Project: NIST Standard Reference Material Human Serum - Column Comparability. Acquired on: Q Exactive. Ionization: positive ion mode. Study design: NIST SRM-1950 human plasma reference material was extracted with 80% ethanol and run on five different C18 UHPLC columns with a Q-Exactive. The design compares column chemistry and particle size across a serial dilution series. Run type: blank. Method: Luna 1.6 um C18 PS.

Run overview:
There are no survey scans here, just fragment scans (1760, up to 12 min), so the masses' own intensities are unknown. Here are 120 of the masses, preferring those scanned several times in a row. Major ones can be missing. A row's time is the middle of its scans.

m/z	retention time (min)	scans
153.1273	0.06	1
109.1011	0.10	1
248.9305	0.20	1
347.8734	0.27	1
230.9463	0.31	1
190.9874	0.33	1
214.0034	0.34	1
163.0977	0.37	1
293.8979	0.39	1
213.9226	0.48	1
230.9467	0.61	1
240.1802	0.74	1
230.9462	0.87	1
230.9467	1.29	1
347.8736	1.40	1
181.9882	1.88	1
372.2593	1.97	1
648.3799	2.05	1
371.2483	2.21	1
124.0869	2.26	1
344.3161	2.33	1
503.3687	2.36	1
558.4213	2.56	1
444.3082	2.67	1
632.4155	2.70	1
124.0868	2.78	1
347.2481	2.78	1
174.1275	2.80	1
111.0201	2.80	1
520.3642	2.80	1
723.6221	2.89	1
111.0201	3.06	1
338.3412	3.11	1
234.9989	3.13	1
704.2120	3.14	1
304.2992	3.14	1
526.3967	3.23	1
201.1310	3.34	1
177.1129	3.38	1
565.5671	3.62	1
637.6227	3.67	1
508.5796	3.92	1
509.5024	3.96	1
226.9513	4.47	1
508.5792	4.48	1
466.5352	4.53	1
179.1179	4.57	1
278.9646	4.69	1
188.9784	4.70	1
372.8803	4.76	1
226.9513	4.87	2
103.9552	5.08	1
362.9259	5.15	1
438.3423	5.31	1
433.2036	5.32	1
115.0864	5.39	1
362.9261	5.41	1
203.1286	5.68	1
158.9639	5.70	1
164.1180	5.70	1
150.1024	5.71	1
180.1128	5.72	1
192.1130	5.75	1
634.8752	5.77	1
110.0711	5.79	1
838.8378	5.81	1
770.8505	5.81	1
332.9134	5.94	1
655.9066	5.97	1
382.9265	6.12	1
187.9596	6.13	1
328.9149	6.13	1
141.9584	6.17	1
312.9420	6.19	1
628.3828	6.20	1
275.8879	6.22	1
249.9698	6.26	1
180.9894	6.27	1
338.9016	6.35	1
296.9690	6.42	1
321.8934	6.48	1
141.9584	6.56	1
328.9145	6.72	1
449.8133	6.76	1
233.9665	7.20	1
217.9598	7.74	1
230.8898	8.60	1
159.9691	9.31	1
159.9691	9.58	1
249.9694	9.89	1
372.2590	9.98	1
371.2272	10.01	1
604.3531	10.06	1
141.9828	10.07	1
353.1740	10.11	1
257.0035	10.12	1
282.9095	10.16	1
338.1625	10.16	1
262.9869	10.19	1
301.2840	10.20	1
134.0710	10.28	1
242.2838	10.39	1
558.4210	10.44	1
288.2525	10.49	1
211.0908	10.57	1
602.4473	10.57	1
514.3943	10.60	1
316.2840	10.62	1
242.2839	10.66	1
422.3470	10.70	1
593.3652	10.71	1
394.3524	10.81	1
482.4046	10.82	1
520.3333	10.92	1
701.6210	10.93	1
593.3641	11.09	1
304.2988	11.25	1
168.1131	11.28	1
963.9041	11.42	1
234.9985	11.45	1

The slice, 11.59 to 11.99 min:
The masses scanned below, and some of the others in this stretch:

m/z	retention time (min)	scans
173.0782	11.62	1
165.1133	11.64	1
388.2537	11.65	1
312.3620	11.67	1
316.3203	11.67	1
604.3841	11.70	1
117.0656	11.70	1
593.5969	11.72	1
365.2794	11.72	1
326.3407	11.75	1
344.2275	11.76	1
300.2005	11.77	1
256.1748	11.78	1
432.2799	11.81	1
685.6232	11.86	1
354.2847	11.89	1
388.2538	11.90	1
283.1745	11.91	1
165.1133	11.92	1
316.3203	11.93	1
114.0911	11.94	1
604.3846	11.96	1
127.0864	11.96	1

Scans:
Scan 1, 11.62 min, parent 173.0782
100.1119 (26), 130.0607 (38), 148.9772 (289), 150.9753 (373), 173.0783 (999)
Likely inorganic or metal-containing ion.

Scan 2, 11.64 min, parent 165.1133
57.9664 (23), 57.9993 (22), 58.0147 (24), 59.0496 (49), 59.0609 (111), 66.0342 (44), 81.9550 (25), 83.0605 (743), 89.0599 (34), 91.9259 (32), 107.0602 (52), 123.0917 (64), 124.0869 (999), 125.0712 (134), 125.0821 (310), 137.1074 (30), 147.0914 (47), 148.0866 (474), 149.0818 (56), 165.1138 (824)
Ion formula C8H13N4+; adduct and structure open.
Assigned peaks: m/z 59.0609 C2H7N2+ (loss of C6H6N2); m/z 66.0342 C4H4N+ (loss of C4H9N3); m/z 83.0605 C4H7N2+ (loss of C4H6N2); m/z 107.0602 C6H7N2+ (loss of C2H6N2); m/z 123.0917 C7H11N2+ (loss of CH2N2); m/z 124.0869 C6H10N3+ (loss of C2H3N); m/z 125.0821 C5H9N4+ (loss of C3H4); m/z 148.0866 C8H10N3+ (loss of NH3); m/z 149.0818 C7H9N4+ (loss of CH4); m/z 165.1138 C8H13N4+ precursor

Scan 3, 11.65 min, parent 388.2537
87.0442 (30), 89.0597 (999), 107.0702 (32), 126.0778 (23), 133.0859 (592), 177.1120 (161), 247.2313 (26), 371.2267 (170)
[M+NH4]+ of C16H34O9: Octaethylene glycol, OCCOCCOCCOCCOCCOCCOCCOCCO, or an isomer much like it. Likely class: Organooxygen compounds.
Chance of each structure for C16H34O9 [M+NH4]+: Octaethylene glycol, OCCOCCOCCOCCOCCOCCOCCOCCO (45%); something else (55%)
Assigned peaks: m/z 89.0597 C4H9O2+; m/z 133.0859 C6H13O3+; m/z 177.1120 C8H17O4+; m/z 371.2267 C16H35O9+ (loss of NH3)

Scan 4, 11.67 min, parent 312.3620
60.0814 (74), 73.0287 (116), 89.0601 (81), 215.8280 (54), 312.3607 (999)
Tentative composition C21H46N+.

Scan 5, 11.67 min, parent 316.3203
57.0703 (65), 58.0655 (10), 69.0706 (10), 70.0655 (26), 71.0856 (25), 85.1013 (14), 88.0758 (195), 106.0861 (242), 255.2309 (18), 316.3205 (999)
Ion formula C19H42NO2+; adduct and structure open.
Assigned peaks: m/z 57.0703 C4H9+; m/z 69.0706 C5H9+; m/z 71.0856 C5H11+; m/z 85.1013 C6H13+; m/z 316.3205 C19H42NO2+ precursor

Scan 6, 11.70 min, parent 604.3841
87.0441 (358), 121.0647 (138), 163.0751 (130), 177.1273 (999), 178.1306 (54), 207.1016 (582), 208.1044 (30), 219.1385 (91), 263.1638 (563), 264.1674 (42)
[M+NH4]+ of C34H50O8: Cc1cc(CCC(=O)OCCOCCOCCOC(=O)CCc2cc(C)c(O)c(C(C)(C)C)c2)cc(C(C)(C)C)c1O, or an isomer much like it. Likely class: Benzene and substituted derivatives.
Chance of each structure for C34H50O8 [M+NH4]+: Cc1cc(CCC(=O)OCCOCCOCCOC(=O)CCc2cc(C)c(O)c(C(C)(C)C)c2)cc(C(C)(C)C)c1O (43%); something else (57%)
Assigned peaks: m/z 87.0441 C4H7O2+; m/z 121.0647 C8H9O+; m/z 163.0751 C10H11O2+; m/z 177.1273 C12H17O+; m/z 207.1016 C12H15O3+; m/z 219.1385 C14H19O2+; m/z 263.1638 C16H23O3+

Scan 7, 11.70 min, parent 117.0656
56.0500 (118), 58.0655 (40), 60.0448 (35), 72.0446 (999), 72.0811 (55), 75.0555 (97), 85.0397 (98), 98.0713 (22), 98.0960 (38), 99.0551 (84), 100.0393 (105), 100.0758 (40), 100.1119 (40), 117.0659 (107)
C4H9N2O2+; most likely C4H8N2O2 as [M+H]+. No structure assigned.
Assigned peaks: m/z 56.0500 C3H6N+ (loss of CH3NO2); m/z 58.0655 C3H8N+ (loss of CHNO2); m/z 72.0446 C3H6NO+ (loss of CH3NO); m/z 75.0555 C2H7N2O+ (loss of C2H2O); m/z 85.0397 C3H5N2O+ (loss of CH4O); m/z 99.0551 C4H7N2O+ (loss of H2O); m/z 100.0393 C4H6NO2+ (loss of NH3); m/z 117.0659 C4H9N2O2+ precursor

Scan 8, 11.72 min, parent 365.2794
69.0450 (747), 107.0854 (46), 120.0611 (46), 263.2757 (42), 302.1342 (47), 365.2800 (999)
Tentative composition C21H37N2O3+.
Assigned peaks: m/z 69.0450 C3H5N2+; m/z 107.0854 C8H11+; m/z 365.2800 C21H37N2O3+ precursor

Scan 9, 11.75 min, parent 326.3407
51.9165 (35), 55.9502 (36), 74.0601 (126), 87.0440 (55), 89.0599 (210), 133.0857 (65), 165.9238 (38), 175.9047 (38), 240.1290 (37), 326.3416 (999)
Formula: undetermined. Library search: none.

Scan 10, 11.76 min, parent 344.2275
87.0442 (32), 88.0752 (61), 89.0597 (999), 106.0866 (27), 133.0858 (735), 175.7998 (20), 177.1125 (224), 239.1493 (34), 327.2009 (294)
[M+NH4]+ of C14H30O8: heptaethylene glycol, OCCOCCOCCOCCOCCOCCOCCO, or an isomer much like it. Likely class: Organooxygen compounds.
Chance of each structure for C14H30O8 [M+NH4]+: heptaethylene glycol, OCCOCCOCCOCCOCCOCCOCCO (48%); something else (52%)
Assigned peaks: m/z 89.0597 C4H9O2+; m/z 133.0858 C6H13O3+; m/z 177.1125 C8H17O4+; m/z 327.2009 C14H31O8+ (loss of NH3)

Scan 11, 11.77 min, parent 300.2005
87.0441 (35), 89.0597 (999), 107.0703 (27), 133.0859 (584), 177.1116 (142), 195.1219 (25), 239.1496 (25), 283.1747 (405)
[M+NH4]+ of C12H26O7: Hexaethylene glycol, OCCOCCOCCOCCOCCOCCO, or an isomer much like it. Likely class: Organooxygen compounds.
Chance of each structure for C12H26O7 [M+NH4]+: Hexaethylene glycol, OCCOCCOCCOCCOCCOCCO (47%); something else (53%)
Assigned peaks: m/z 89.0597 C4H9O2+; m/z 133.0859 C6H13O3+; m/z 283.1747 C12H27O7+ (loss of NH3)

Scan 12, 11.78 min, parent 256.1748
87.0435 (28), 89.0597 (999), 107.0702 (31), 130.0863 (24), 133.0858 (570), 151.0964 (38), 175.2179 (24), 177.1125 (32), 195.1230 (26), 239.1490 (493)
Likely pentaethylene glycol, OCCOCCOCCOCCOCCO or a close isomer (C10H22O6, [M+NH4]+). Likely class: Organooxygen compounds.
Chance of each structure for C10H22O6 [M+NH4]+: pentaethylene glycol, OCCOCCOCCOCCOCCO (46%); something else (54%)
Assigned peaks: m/z 89.0597 C4H9O2+; m/z 133.0858 C6H13O3+; m/z 239.1490 C10H23O6+ (loss of NH3)

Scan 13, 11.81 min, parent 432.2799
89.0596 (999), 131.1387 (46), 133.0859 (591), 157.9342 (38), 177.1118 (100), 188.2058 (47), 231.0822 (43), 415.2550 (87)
[M+NH4]+ of C18H38O10: Nonaethylene glycol, OCCOCCOCCOCCOCCOCCOCCOCCOCCO, or an isomer much like it. Likely class: Organooxygen compounds.
Chance of each structure for C18H38O10 [M+NH4]+: Nonaethylene glycol, OCCOCCOCCOCCOCCOCCOCCOCCOCCO (43%); something else (57%)
Assigned peaks: m/z 89.0596 C4H9O2+; m/z 133.0859 C6H13O3+; m/z 177.1118 C8H17O4+; m/z 415.2550 C18H39O10+ (loss of NH3)

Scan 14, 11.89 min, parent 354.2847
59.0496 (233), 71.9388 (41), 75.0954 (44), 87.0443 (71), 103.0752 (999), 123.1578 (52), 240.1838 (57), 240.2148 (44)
C17H40NO6+; most likely C17H36O6 as [M+NH4]+. No structure assigned. Likely class: Organooxygen compounds.
Chance of each structure for C17H36O6 [M+NH4]+: CCCCOCCOCCOCOCCOCCOCCCC (24%); something else (76%)
Assigned peaks: m/z 59.0496 C3H7O+; m/z 87.0443 C4H7O2+; m/z 103.0752 C5H11O2+

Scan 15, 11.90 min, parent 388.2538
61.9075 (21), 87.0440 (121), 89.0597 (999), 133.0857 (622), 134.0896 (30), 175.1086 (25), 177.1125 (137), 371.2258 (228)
[M+NH4]+ of C16H34O9: Octaethylene glycol, OCCOCCOCCOCCOCCOCCOCCOCCO, or an isomer much like it.
Chance of each structure for C16H34O9 [M+NH4]+: Octaethylene glycol, OCCOCCOCCOCCOCCOCCOCCOCCO (45%); something else (55%)
Assigned peaks: m/z 87.0440 C4H7O2+; m/z 89.0597 C4H9O2+; m/z 133.0857 C6H13O3+; m/z 177.1125 C8H17O4+; m/z 371.2258 C16H35O9+ (loss of NH3)

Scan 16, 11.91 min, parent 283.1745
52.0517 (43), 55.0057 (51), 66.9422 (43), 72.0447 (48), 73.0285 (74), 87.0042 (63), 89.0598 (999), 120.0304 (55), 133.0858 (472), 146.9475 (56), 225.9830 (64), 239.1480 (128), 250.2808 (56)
Likely Hexaethylene glycol, OCCOCCOCCOCCOCCOCCO (C12H26O7, [M+H]+). Likely class: Organooxygen compounds.
Chance of each structure for C12H26O7 [M+H]+: Hexaethylene glycol, OCCOCCOCCOCCOCCOCCO (86%); something else (14%)
Assigned peaks: m/z 73.0285 C3H5O2+; m/z 89.0598 C4H9O2+ (*CCOCCO); m/z 133.0858 C6H13O3+ (*CCOCCOCCO); m/z 239.1480 C10H23O6+ (loss of C2H4O)

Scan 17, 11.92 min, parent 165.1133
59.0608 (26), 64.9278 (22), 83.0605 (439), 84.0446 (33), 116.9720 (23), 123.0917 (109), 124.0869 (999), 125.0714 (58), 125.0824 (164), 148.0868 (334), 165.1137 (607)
Ion formula C8H13N4+; adduct and structure open.
Assigned peaks: m/z 83.0605 C4H7N2+ (loss of C4H6N2); m/z 123.0917 C7H11N2+ (loss of CH2N2); m/z 124.0869 C6H10N3+ (loss of C2H3N); m/z 125.0824 C5H9N4+ (loss of C3H4); m/z 148.0868 C8H10N3+ (loss of NH3); m/z 165.1137 C8H13N4+ precursor

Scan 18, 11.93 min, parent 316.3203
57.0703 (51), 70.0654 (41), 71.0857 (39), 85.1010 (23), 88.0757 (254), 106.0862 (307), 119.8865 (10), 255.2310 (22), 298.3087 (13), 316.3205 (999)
Ion formula C19H42NO2+; adduct and structure open.
Assigned peaks: m/z 57.0703 C4H9+; m/z 71.0857 C5H11+; m/z 85.1010 C6H13+; m/z 316.3205 C19H42NO2+ precursor

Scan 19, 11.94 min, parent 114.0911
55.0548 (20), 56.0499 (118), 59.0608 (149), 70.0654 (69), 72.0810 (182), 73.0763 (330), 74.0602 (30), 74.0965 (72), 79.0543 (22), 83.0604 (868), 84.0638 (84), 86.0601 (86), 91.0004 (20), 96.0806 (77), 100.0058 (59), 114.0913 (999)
C6H12NO+; most likely C6H11NO as [M+H]+. No structure assigned.

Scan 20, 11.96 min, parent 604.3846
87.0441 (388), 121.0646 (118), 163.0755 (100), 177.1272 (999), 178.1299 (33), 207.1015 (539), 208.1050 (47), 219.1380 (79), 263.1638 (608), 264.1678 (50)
[M+NH4]+ of C34H50O8: Cc1cc(CCC(=O)OCCOCCOCCOC(=O)CCc2cc(C)c(O)c(C(C)(C)C)c2)cc(C(C)(C)C)c1O, or an isomer much like it. Likely class: Benzene and substituted derivatives.
Chance of each structure for C34H50O8 [M+NH4]+: Cc1cc(CCC(=O)OCCOCCOCCOC(=O)CCc2cc(C)c(O)c(C(C)(C)C)c2)cc(C(C)(C)C)c1O (43%); something else (57%)
Assigned peaks: m/z 87.0441 C4H7O2+; m/z 121.0646 C8H9O+; m/z 163.0755 C10H11O2+; m/z 177.1272 C12H17O+; m/z 207.1015 C12H15O3+; m/z 219.1380 C14H19O2+; m/z 263.1638 C16H23O3+

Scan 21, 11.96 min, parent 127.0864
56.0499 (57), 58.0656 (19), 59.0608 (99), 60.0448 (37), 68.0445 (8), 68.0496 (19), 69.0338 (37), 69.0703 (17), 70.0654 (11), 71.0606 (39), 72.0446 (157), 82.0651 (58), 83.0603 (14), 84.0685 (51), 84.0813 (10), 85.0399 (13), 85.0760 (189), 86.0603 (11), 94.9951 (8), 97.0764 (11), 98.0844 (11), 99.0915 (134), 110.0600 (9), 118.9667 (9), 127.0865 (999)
C6H11N2O+; most likely C6H10N2O as [M+H]+. No structure assigned.
Chance of each structure for C6H10N2O [M+H]+: CC1=NN(C=O)C(C)C1 (in silico) (10%); something else (90%)
Assigned peaks: m/z 56.0499 C3H6N+ (loss of C3H5NO); m/z 58.0656 C3H8N+ (loss of C3H3NO); m/z 59.0608 C2H7N2+ (loss of C4H4O); m/z 60.0448 C2H6NO+ (loss of C4H5N); m/z 68.0496 C4H6N+ (loss of C2H5NO); m/z 69.0338 C4H5O+ (loss of C2H6N2); m/z 69.0703 C5H9+ (loss of CH2N2O); m/z 70.0654 C4H8N+ (loss of C2H3NO); m/z 71.0606 C3H7N2+ (loss of C3H4O); m/z 72.0446 C3H6NO+ (loss of C3H5N); m/z 82.0651 C5H8N+ (loss of CH3NO); m/z 83.0603 C4H7N2+ (loss of C2H4O); m/z 84.0813 C5H10N+ (loss of HNCO); m/z 85.0399 C3H5N2O+ (loss of C3H6); m/z 85.0760 C4H9N2+ (loss of C2H2O); m/z 86.0603 C4H8NO+ (loss of C2H3N); m/z 97.0764 C5H9N2+ (loss of CH2O); m/z 99.0915 C5H11N2+ (loss of CO); m/z 110.0600 C6H8NO+ (loss of NH3); m/z 127.0865 C6H11N2O+ precursor

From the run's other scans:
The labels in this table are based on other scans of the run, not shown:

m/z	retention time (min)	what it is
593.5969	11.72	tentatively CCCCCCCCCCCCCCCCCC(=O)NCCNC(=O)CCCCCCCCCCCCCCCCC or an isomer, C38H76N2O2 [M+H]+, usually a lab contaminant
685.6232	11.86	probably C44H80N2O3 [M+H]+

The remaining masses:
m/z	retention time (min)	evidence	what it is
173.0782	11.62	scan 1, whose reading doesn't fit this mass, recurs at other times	unassigned (perhaps background, or a peak's tail)
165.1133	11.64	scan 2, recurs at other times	C8H13N4+ (perhaps background, or a peak's tail)
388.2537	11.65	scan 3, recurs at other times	Octaethylene glycol or an isomer, C16H34O9 [M+NH4]+, usually a lab contaminant (perhaps background, or a peak's tail)
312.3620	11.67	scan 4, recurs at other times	tentatively C21H46N+ (perhaps background, or a peak's tail)
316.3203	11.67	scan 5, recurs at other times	C19H42NO2+ (perhaps background, or a peak's tail)
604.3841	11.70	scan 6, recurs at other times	Cc1cc(CCC(=O)OCCOCCOCCOC(=O)CCc2cc(C)c(O)c(C(C)(C)C)c2)cc(C(C)(C)C)c1O or an isomer, C34H50O8 [M+NH4]+, usually a lab contaminant (perhaps background, or a peak's tail)
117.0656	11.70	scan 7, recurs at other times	probably C4H8N2O2 [M+H]+ (perhaps background, or a peak's tail)
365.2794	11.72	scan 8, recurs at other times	tentatively C21H37N2O3+ (perhaps background, or a peak's tail)
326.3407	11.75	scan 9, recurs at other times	unassigned (perhaps background, or a peak's tail)
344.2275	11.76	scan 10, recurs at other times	heptaethylene glycol or an isomer, C14H30O8 [M+NH4]+, usually a lab contaminant (perhaps background, or a peak's tail)
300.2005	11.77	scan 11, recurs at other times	Hexaethylene glycol or an isomer, C12H26O7 [M+NH4]+, usually a lab contaminant (perhaps background, or a peak's tail)
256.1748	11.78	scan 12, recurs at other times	likely pentaethylene glycol or an isomer, C10H22O6 [M+NH4]+, usually a lab contaminant (perhaps background, or a peak's tail)
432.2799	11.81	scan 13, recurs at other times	Nonaethylene glycol or an isomer, C18H38O10 [M+NH4]+, usually a lab contaminant (perhaps background, or a peak's tail)
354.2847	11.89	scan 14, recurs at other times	probably C17H36O6 [M+NH4]+ (perhaps background, or a peak's tail)
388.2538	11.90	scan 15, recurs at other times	Octaethylene glycol or an isomer, C16H34O9 [M+NH4]+, usually a lab contaminant (perhaps background, or a peak's tail)
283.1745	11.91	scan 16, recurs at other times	likely Hexaethylene glycol, C12H26O7 [M+H]+, usually a lab contaminant (perhaps background, or a peak's tail)
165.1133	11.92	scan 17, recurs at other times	C8H13N4+ (perhaps background, or a peak's tail)
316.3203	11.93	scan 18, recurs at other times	C19H42NO2+ (perhaps background, or a peak's tail)
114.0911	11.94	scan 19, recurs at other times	probably C6H11NO [M+H]+ (perhaps background, or a peak's tail)
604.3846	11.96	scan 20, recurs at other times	Cc1cc(CCC(=O)OCCOCCOCCOC(=O)CCc2cc(C)c(O)c(C(C)(C)C)c2)cc(C(C)(C)C)c1O or an isomer, C34H50O8 [M+NH4]+, usually a lab contaminant (perhaps background, or a peak's tail)
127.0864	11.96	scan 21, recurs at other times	probably C6H10N2O [M+H]+ (perhaps background, or a peak's tail)